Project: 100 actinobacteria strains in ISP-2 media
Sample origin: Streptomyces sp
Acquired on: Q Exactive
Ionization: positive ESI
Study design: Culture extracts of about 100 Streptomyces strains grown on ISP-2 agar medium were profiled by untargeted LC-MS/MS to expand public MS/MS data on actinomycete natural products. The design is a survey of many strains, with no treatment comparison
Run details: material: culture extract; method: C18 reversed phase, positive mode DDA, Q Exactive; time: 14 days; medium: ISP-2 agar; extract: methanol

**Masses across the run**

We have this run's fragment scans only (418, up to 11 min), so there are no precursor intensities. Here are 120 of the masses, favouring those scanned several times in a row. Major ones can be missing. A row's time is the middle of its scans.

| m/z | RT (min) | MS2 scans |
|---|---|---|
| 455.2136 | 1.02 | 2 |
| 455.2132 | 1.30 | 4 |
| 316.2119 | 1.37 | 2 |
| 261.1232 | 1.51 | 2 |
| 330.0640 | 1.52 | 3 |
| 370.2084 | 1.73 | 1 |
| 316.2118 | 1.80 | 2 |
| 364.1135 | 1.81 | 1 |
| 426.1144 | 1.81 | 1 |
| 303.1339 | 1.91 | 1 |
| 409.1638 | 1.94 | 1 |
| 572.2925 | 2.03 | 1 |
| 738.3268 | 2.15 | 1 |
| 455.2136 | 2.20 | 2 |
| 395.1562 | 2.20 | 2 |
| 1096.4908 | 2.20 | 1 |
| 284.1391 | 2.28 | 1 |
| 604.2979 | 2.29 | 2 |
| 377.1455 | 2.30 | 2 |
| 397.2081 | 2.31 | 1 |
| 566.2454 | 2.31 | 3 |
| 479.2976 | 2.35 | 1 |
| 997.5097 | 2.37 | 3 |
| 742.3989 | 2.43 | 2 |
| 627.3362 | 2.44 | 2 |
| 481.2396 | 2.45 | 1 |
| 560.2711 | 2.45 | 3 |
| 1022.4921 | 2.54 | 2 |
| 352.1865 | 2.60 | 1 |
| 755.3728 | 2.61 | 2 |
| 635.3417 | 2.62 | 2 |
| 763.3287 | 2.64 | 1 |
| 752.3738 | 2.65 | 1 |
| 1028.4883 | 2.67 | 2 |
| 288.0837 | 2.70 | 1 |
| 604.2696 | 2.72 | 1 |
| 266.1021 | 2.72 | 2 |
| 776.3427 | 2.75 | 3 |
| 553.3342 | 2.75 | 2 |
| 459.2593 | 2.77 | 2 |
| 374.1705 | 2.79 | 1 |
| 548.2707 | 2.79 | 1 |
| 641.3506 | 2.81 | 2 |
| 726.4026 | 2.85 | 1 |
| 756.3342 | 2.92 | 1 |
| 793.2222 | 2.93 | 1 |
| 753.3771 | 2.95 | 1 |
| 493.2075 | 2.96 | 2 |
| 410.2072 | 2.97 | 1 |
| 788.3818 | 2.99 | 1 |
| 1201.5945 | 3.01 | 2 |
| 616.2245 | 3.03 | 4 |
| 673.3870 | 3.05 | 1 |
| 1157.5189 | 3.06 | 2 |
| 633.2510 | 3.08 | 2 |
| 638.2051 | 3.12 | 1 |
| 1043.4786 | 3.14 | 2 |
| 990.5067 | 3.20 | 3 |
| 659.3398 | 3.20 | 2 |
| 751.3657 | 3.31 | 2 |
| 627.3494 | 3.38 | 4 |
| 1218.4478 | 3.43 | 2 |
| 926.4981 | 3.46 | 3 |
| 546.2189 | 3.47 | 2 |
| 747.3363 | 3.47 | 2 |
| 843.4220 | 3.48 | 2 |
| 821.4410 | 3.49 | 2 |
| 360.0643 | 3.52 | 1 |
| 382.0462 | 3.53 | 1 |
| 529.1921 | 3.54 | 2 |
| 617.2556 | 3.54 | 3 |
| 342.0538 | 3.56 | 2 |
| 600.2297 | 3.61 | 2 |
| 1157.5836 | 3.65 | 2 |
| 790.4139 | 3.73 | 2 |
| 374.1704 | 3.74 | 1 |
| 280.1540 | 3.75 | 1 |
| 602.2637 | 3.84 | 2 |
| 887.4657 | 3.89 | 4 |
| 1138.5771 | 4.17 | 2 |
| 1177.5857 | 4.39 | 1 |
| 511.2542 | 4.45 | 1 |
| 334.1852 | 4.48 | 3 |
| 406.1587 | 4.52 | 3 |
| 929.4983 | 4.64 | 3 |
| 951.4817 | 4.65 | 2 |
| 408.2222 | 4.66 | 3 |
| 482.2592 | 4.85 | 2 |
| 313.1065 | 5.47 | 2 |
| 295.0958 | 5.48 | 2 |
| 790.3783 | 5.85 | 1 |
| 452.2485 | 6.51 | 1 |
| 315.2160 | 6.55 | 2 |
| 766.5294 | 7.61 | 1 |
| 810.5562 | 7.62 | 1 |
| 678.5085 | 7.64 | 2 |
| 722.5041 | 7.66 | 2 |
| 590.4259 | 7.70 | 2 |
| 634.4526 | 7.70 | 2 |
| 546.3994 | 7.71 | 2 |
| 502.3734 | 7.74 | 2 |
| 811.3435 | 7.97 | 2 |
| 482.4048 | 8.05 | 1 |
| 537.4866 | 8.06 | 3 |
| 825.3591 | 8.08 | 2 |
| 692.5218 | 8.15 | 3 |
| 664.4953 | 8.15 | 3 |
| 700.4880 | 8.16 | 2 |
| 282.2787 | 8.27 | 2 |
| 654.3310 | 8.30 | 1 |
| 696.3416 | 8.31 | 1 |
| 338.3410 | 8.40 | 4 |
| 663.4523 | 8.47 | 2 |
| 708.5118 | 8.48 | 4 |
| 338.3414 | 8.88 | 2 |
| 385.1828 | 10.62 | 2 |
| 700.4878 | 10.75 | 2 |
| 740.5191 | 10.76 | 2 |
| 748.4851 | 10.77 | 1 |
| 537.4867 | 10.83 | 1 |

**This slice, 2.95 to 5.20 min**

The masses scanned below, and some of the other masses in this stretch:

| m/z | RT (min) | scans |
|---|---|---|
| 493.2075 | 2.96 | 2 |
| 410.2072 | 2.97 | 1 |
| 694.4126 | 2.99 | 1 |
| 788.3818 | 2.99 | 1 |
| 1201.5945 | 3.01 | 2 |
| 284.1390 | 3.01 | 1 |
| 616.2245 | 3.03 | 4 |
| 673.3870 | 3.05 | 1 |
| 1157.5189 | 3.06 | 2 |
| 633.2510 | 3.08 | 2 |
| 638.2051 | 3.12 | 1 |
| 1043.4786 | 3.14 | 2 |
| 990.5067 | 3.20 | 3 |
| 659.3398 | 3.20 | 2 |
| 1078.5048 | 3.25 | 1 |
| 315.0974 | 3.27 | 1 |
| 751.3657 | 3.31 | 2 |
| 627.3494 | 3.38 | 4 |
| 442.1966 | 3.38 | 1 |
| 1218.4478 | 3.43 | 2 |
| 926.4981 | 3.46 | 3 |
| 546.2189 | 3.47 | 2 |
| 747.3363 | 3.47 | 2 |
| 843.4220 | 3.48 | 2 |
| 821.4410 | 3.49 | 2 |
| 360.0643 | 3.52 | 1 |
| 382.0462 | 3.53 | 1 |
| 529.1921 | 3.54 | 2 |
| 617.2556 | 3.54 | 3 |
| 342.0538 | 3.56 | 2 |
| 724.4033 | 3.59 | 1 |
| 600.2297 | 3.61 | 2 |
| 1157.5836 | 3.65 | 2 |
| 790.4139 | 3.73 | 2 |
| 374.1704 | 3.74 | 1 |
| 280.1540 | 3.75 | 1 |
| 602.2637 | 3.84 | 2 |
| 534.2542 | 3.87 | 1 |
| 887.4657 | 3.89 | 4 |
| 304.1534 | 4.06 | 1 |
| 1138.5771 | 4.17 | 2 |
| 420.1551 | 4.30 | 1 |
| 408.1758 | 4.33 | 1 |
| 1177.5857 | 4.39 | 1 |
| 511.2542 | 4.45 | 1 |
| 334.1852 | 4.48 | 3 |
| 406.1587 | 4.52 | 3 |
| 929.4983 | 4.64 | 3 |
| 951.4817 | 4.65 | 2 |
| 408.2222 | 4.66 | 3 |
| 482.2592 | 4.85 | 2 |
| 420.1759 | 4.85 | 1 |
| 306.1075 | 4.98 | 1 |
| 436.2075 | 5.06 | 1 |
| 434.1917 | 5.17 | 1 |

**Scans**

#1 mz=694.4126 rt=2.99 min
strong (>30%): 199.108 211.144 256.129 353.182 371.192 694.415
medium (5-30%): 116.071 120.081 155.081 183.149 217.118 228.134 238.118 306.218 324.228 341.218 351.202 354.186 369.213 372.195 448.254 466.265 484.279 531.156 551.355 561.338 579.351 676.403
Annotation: Mass differences fit H2O to 676.403. Low-mass fragments fit 120.081 C8H10N+, 116.071 C5H10NO2+. No formula scored well. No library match.

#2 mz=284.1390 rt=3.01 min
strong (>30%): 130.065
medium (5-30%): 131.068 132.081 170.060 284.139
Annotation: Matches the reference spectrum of cyclo(L-Trp-L-Pro). Formula C16H17N3O2, ion [M+H]+, structure O=C1NC(Cc2c[nH]c3ccccc23)C(=O)N2CCCC12.
Annotated peaks: 130.065: C9H8N+ indolylmethyl (quinolinium) | 132.081: C9H10N+ from *Cc1c[nH]c2ccccc12 | 170.060: C11H8NO+ | 284.139: C16H18N3O2+ precursor

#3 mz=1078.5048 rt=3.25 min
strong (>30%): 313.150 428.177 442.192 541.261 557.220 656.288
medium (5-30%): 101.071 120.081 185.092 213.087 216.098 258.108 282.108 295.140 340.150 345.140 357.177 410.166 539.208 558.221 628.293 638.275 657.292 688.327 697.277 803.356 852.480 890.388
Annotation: Low-mass fragments fit 120.081 C8H10N+, 101.071 C4H9N2O+. Commonly read as 120.081 (phenylalanine immonium), though other structures fit. No formula scored well. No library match.

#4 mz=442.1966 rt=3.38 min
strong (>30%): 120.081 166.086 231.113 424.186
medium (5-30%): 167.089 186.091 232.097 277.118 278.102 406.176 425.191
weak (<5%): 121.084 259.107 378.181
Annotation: Ion C23H28N3O6+, likely [M+H]+ of C23H27N3O6; structure open. Confidence 1.00.
Candidates for C23H27N3O6 [M+H]+, with the chance of each: NC(CCC(=O)NC(Cc1ccccc1)C(=O)NC(Cc1ccccc1)C(=O)O)C(=O)O (in silico) (9%) | NC(CCC(=O)NC(Cc1ccccc1)C(=O)O)C(=O)NC(Cc1ccccc1)C(=O)O (in silico) (8%) | Glu-Phe-Phe, NC(CCC(=O)O)C(=O)NC(Cc1ccccc1)C(=O)NC(Cc1ccccc1)C(=O)O (4%) | none of these (79%)
Annotated peaks: 120.081: C8H10N+ | 166.086: C9H12NO2+ | 186.091: C12H12NO+ | 231.113: C13H15N2O2+ | 232.097: C13H14NO3+ | 277.118: C14H17N2O4+ | 278.102: C14H16NO5+ | 378.181: C22H24N3O3+ (loss of CH2O2 + H2O) | 406.176: C23H24N3O4+ (loss of 2 H2O) | 424.186: C23H26N3O5+ (loss of H2O)

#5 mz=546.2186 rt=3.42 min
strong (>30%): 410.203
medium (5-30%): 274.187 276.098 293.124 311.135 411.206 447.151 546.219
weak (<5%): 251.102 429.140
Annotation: Ion C25H32N5O9+, likely [M+H]+ of C25H31N5O9; structure open. Confidence 0.98.
Candidates for C25H31N5O9 [M+H]+, with the chance of each: CC(C)C(NC(=O)C(CCCNC(=N)NC(=O)c1cccc(O)c1O)NC(=O)c1cccc(O)c1O)C(=O)O (in silico) (16%) | none of these (84%)
Annotated peaks: 274.187: C11H24N5O3+ | 276.098: C13H14N3O4+ | 410.203: C18H28N5O6+ | 447.151: C20H23N4O8+ (loss of C5H9NO) | 546.219: C25H32N5O9+ precursor

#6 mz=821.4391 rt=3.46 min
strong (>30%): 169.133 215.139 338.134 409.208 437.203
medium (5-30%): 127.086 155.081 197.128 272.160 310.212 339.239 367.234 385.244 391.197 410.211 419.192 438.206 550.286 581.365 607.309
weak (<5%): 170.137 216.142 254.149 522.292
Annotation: Ion C38H61N8O12+, likely [M+H]+ of C38H60N8O12; structure open. Confidence 0.93.
Candidates for C38H60N8O12 [M+H]+, with the chance of each: CC(C)CC(NC(=O)C(NC(=O)C1CCCN1C(=O)C(CCC(=O)O)NC(=O)C1CCC(=O)N1)C(C)C)C(=O)NCC(=O)N1CCCC1C(=O)NC(C(=O)O)C(C)C (in silico) (20%) | none of these (80%)
Annotated peaks: 127.086: C6H11N2O+ | 155.081: C7H11N2O2+ | 169.133: C9H17N2O+ | 197.128: C10H17N2O2+ | 215.139: C10H19N2O3+ | 272.160: C12H22N3O4+ | 310.212: C16H28N3O3+

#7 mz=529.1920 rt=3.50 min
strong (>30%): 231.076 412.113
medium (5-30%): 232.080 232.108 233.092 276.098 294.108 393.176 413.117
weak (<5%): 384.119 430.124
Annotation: The ion is C25H29N4O9+. Another ion of the same compound would help confirm this. Confidence 0.95.
Annotated peaks: 231.076: C12H11N2O3+ | 232.108: C12H14N3O2+ | 233.092: C12H13N2O3+ | 276.098: C13H14N3O4+ | 294.108: C13H16N3O5+ | 384.119: C19H18N3O6+ | 393.176: C18H25N4O6+ | 412.113: C20H18N3O7+

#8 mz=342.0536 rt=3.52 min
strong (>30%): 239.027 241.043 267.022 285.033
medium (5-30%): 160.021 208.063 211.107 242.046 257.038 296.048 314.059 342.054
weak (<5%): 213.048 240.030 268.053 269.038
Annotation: The ion is C16H12N3O4S+. Confidence 0.95.
Annotated peaks: 160.021: C9H6NS+ | 208.063: C13H8N2O+• | 239.027: C13H7N2OS+ | 241.043: C13H9N2OS+ | 257.038: C13H9N2O2S+ (loss of C3H3NO2) | 285.033: C14H9N2O3S+ (loss of C2H3NO) | 296.048: C15H10N3O2S+ (loss of CH2O2) | 314.059: C15H12N3O3S+ (loss of CO) | 342.054: C16H12N3O4S+ precursor

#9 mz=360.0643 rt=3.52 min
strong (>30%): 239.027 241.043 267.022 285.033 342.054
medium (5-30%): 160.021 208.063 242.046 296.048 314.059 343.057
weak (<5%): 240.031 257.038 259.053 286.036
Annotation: Likely Indolokine A8, O=C(O)CNC(=O)C1=NC(C(=O)O)=C(c2c[nH]c3ccccc23)SC1 (C16H13N3O5S, [M+H]+). Confidence 0.74. Class: Carboxylic acids and derivatives.
Candidates for C16H13N3O5S [M+H]+, with the chance of each: Indolokine A8, O=C(O)CNC(=O)C1=NC(C(=O)O)=C(c2c[nH]c3ccccc23)SC1 (74%) | none of these (26%)
Annotated peaks: 160.021: C9H6NS+ | 239.027: C13H7N2OS+ | 241.043: C13H9N2OS+ | 285.033: C14H9N2O3S+ from *C(=O)C1=NC(C(=O)O)=C(c2c[nH]c3ccccc23)SC1 | 296.048: C15H10N3O2S+ (loss of CH2O2 + H2O) | 314.059: C15H12N3O3S+ (loss of CH2O2) | 342.054: C16H12N3O4S+ (loss of H2O)

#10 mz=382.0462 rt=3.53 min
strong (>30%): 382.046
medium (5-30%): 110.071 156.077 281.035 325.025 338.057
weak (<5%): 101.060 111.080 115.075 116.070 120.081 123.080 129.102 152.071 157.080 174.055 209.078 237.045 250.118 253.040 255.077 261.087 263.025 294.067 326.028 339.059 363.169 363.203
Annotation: Appears at about the same time as scan 9, and the two masses fit one molecule, C16H13N3O5S, as [M+H]+ there and [M+Na]+ here. [M+Na]+ of C16H13N3O5S; best candidate, uncertain: Indolokine A8, O=C(O)CNC(=O)C1=NC(C(=O)O)=C(c2c[nH]c3ccccc23)SC1. Confidence 0.69. Class: Carboxylic acids and derivatives. Another ion of the same compound would help confirm this.
Annotated peaks: 110.071: C5H8N3+ | 120.081: C8H10N+ | 152.071: C8H10NO2+ | 174.055: C10H8NO2+ | 237.045: C12H10N2NaS+ | 253.040: C12H10N2NaOS+ | 255.077: C14H11N2O3+ | 261.087: C13H13N2O4+ | 263.025: C13H8N2NaOS+ | 281.035: C13H10N2NaO2S+ | 294.067: C14H13N3NaOS+ (loss of C2O4) | 325.025: C14H10N2NaO4S+ (loss of C2H3NO) | 338.057: C15H13N3NaO3S+ (loss of CO2) | 382.046: C16H13N3NaO5S+ precursor

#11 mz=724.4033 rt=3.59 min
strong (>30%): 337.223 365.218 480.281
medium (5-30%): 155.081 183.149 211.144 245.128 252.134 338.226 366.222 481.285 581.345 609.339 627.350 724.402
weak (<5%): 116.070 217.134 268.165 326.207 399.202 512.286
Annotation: Ion C37H54N7O8+, likely [M+H]+ of C37H53N7O8; structure open. Confidence 0.99.
Candidates for C37H53N7O8 [M+H]+, with the chance of each: CCC(C)C(NC(=O)C1CCCN1C(=O)CNC(=O)C1CCCN1C(=O)C(Cc1ccccc1)NC(=O)C1CCCN1)C(=O)N1CCCC1C(=O)O (in silico) (15%) | CC(C)CC(NC(=O)C1CCCN1C(=O)CNC(=O)C1CCCN1C(=O)C(Cc1ccccc1)NC(=O)C1CCCN1)C(=O)N1CCCC1C(=O)O (in silico) (3%) | none of these (82%)
Annotated peaks: 155.081: C7H11N2O2+ | 183.149: C10H19N2O+ | 211.144: C11H19N2O2+ | 217.134: C13H17N2O+ | 245.128: C14H17N2O2+ | 252.134: C12H18N3O3+ | 480.281: C23H38N5O6+ | 627.350: C32H47N6O7+ (loss of C5H7NO) | 724.402: C37H54N7O8+ precursor

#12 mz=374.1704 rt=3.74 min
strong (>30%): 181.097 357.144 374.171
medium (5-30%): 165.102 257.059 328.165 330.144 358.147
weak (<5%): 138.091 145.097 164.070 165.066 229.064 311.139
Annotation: The ion is C19H24N3O5+. Confidence 0.98.
Annotated peaks: 164.070: C9H10NO2+ | 165.102: C9H13N2O+ | 181.097: C9H13N2O2+ | 229.064: C17H9O+ | 311.139: C18H19N2O3+ (loss of CH5NO2) | 328.165: C18H22N3O3+ (loss of CH2O2) | 330.144: C17H20N3O4+ (loss of C2H4O) | 357.144: C19H21N2O5+ (loss of NH3) | 374.171: C19H24N3O5+ precursor

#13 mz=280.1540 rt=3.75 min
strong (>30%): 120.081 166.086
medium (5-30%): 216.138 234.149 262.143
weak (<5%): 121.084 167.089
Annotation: The ion is C15H22NO4+. Confidence 1.00.
Annotated peaks: 120.081: C8H10N+ | 166.086: C9H12NO2+ | 216.138: C14H18NO+ (loss of CH2O2 + H2O) | 234.149: C14H20NO2+ (loss of CH2O2) | 262.143: C15H20NO3+ (loss of H2O)

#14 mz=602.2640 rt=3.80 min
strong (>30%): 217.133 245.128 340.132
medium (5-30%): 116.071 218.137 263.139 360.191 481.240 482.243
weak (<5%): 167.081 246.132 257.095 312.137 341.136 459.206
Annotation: Ion C29H40N5O7S+, likely [M+H]+ of C29H39N5O7S; structure open. Confidence 0.98.
Candidates for C29H39N5O7S [M+H]+, with the chance of each: CSCCC(NC(=O)C1CCC(=O)N1)C(=O)N1CCCC1C(=O)NC(Cc1ccccc1)C(=O)N1CCCC1C(=O)O (in silico) (22%) | none of these (78%)
Annotated peaks: 116.071: C5H10NO2+ | 217.133: C13H17N2O+ | 245.128: C14H17N2O2+ | 263.139: C14H19N2O3+ | 340.132: C15H22N3O4S+ | 459.206: C23H31N4O4S+ | 481.240: C27H35N3O3S+• | 482.243: C22H36N5O5S+

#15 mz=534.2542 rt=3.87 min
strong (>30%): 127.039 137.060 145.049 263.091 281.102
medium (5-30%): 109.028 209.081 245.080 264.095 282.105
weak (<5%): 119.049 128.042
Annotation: Ion C24H40NO12+, likely [M+NH4]+ of C24H36O12; structure open. Confidence 0.99.
Annotated peaks: 109.028: C6H5O2+ | 119.049: C8H7O+ | 127.039: C6H7O3+ | 137.060: C8H9O2+ | 145.049: C6H9O4+ | 209.081: C11H13O4+ | 245.080: C14H13O4+ | 263.091: C14H15O5+ | 281.102: C14H17O6+

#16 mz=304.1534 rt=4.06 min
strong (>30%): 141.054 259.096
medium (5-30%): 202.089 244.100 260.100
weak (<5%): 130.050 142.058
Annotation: Mass differences fit C2H7N to 259.096. Formula candidates: C17H22NO4+ 0.44. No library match.

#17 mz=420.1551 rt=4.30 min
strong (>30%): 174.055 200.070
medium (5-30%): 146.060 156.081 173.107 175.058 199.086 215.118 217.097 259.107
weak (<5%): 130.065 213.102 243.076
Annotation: Ion C23H22N3O5+, likely [M+H]+ of C23H21N3O5; structure open. Confidence 0.99.
Annotated peaks: 146.060: C9H8NO+ | 156.081: C11H10N+ | 173.107: C11H13N2+ | 174.055: C10H8NO2+ | 199.086: C12H11N2O+ | 200.070: C12H10NO2+ | 215.118: C13H15N2O+ | 217.097: C12H13N2O2+ | 243.076: C13H11N2O3+ | 259.107: C14H15N2O3+

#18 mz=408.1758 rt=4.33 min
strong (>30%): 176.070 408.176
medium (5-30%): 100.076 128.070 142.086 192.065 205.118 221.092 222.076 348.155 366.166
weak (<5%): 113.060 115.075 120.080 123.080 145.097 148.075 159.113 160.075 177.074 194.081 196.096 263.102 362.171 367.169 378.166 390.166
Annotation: Ion C19H26N3O7+, likely [M+H]+ of C19H25N3O7; structure open. Confidence 0.97. Class: Carboxylic acids and derivatives.
Candidates for C19H25N3O7 [M+H]+, with the chance of each: CC(=O)N(O)CCCCC(NC(=O)C1N=C(c2ccccc2O)OC1C)C(=O)O (in silico) (21%) | none of these (79%)
Annotated peaks: 100.076: C5H10NO+ | 113.060: C6H9O2+ | 128.070: C6H10NO2+ | 142.086: C7H12NO2+ | 145.097: C6H13N2O2+ | 148.075: C9H10NO+ | 160.075: C10H10NO+ | 176.070: C10H10NO2+ | 192.065: C10H10NO3+ | 205.118: C8H17N2O4+ | 221.092: C11H13N2O3+ | 222.076: C11H12NO4+ | 263.102: C13H15N2O4+ | 348.155: C17H22N3O5+ (loss of C2H4O2) | 366.166: C17H24N3O6+ (loss of C2H2O) | 390.166: C19H24N3O6+ (loss of H2O) | 408.176: C19H26N3O7+ precursor

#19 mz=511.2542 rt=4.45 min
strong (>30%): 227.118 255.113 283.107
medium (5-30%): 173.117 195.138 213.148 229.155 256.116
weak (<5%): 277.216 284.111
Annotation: Ion C27H35N4O6+, likely [M+H]+ of C27H34N4O6; structure open. Confidence 0.93.
Annotated peaks: 173.117: C9H17O3+ | 195.138: C12H19O2+ | 213.148: C12H21O3+ | 227.118: C14H15N2O+ | 229.155: C11H21N2O3+ | 255.113: C15H15N2O2+ | 277.216: C18H29O2+ | 283.107: C16H15N2O3+

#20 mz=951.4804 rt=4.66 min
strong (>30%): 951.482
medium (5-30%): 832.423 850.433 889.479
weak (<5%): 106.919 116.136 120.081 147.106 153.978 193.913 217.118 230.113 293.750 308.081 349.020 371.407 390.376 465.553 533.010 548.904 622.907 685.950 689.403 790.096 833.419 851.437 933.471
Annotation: Mass differences fit H2O to 933.471. Low-mass fragments fit 120.081 C8H10N+. No formula scored well. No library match.

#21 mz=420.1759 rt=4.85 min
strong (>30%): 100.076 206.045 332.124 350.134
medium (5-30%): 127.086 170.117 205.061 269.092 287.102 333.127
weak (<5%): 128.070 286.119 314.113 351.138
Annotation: Tentative composition C20H26N3O7+. This scan alone may not settle the call. Confidence 0.72.
Candidates for C20H25N3O7 [M+H]+, with the chance of each: COC(=O)C(CCCCN(O)C(C)=O)NC(=O)c1nc(-c2ccccc2O)oc1C (37%) | none of these (63%)
Annotated peaks: 100.076: C5H10NO+ | 127.086: C6H11N2O+ | 170.117: C9H16NO2+ | 205.061: C10H9N2O3+ | 206.045: C10H8NO4+ | 269.092: C15H13N2O3+ | 287.102: C15H15N2O4+ | 332.124: C16H18N3O5+ (loss of C4H8O2) | 350.134: C16H20N3O6+ (loss of C4H6O)

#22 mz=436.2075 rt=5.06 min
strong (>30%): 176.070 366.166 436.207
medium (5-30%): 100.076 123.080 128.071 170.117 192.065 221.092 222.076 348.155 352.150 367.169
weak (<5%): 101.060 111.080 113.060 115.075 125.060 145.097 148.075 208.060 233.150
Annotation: Tentative composition C21H30N3O7+. Confidence 0.70.
Annotated peaks: 100.076: C5H10NO+ | 101.060: C5H9O2+ | 113.060: C6H9O2+ | 115.075: C6H11O2+ | 123.080: C8H11O+ | 128.071: C6H10NO2+ | 148.075: C9H10NO+ | 170.117: C9H16NO2+ | 176.070: C10H10NO2+ | 192.065: C10H10NO3+ | 208.060: C10H10NO4+ | 221.092: C11H13N2O3+ | 222.076: C11H12NO4+ | 348.155: C17H22N3O5+ (loss of C4H8O2) | 352.150: C16H22N3O6+ (loss of C5H8O) | 366.166: C17H24N3O6+ (loss of C4H6O) | 436.207: C21H30N3O7+ precursor

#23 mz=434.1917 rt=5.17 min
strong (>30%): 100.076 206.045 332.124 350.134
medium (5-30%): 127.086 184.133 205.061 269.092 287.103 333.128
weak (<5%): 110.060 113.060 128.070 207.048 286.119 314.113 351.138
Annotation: Formula candidates: C21H28N3O7+ 0.51. If right, neutral C21H27N3O7, [M+H]+. Under C21H28N3O7+: assigned product ions: 350.134 C16H20N3O6+, 332.124 C16H18N3O5+, 314.113 C16H16N3O4+, 287.103 C15H15N2O4+, 286.119 C15H16N3O3+, 269.092 C15H13N2O3+, 206.045 C10H8NO4+, 205.061 C10H9N2O3+, 184.133 C10H18NO2+, 127.086 C6H11N2O+, 110.060 C6H8NO+, 100.076 C5H10NO+. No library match.

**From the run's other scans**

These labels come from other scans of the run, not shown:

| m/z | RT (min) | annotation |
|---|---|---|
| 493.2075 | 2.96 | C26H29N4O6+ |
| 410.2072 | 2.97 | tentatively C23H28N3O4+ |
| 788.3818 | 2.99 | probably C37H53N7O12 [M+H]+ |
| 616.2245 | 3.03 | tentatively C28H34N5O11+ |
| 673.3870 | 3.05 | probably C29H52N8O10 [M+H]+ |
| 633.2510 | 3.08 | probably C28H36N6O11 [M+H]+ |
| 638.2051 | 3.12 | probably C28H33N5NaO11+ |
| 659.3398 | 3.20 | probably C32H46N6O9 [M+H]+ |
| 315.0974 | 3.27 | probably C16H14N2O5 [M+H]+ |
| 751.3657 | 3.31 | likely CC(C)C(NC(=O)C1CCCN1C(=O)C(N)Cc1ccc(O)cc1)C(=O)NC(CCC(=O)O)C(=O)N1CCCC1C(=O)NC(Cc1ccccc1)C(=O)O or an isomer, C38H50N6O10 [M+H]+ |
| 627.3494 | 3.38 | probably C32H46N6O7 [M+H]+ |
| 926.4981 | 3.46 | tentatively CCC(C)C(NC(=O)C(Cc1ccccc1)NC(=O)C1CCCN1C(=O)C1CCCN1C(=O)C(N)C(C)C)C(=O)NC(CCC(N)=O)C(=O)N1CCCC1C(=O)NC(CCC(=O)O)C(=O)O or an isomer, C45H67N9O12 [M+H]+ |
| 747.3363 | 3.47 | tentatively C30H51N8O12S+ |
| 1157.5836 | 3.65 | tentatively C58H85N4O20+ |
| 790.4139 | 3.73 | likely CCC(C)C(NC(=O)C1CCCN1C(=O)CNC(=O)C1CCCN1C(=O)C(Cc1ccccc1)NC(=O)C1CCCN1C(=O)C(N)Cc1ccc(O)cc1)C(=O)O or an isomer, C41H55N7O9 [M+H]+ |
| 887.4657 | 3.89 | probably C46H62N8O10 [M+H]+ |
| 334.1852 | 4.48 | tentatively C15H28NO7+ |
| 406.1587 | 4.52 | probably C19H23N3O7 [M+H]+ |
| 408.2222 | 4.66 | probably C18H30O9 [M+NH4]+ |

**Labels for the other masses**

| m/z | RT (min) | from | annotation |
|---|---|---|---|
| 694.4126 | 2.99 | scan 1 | no label |
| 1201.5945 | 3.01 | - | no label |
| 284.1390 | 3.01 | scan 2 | putatively cyclo(L-Trp-L-Pro), C16H17N3O2 [M+H]+ |
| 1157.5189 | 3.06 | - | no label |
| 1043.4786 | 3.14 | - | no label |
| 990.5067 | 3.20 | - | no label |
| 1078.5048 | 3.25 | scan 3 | no label |
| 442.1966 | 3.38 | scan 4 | probably C23H27N3O6 [M+H]+ |
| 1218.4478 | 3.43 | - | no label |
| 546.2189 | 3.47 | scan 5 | probably C25H31N5O9 [M+H]+ |
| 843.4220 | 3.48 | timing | probably [M+Na]+ of the molecule that gives 821.4410 (C38H60N8O12) |
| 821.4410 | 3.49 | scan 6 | probably C38H60N8O12 [M+H]+ |
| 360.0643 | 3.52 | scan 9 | likely Indolokine A8, C16H13N3O5S [M+H]+ |
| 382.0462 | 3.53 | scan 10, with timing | probably [M+Na]+ of the molecule that gives 360.0643 (likely Indolokine A8) |
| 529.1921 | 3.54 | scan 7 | probably C25H29N4O9+ |
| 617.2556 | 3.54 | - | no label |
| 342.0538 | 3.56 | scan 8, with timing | probably [M+H-H2O]+ of the molecule that gives 360.0643 (likely Indolokine A8) |
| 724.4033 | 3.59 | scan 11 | probably C37H53N7O8 [M+H]+ |
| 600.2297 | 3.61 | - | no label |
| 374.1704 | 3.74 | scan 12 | C19H24N3O5+ |
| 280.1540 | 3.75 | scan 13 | C15H22NO4+ |
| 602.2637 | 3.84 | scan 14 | probably C29H39N5O7S [M+H]+ |
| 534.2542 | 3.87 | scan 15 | probably C24H36O12 [M+NH4]+ |
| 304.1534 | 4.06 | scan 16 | no label |
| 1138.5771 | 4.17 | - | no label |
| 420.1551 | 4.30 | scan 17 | probably C23H21N3O5 [M+H]+ |
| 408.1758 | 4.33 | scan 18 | probably C19H25N3O7 [M+H]+ |
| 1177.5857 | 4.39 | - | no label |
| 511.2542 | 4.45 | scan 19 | probably C27H34N4O6 [M+H]+ |
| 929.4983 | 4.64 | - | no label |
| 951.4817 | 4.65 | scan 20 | no label |
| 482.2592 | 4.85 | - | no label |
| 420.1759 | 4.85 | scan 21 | tentatively C20H26N3O7+ |
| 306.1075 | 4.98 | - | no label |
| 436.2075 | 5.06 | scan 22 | tentatively C21H30N3O7+ |
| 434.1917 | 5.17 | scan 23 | no label |

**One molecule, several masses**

- At 3.49 min, 2 masses probably come from one molecule, C38H60N8O12: 821.4410 [M+H]+ and 843.4220 [M+Na]+.
- At 3.52 min, 3 masses probably come from one molecule, likely Indolokine A8 (C16H13N3O5S): 360.0643 [M+H]+, 382.0462 [M+Na]+ and 342.0538 [M+H-H2O]+.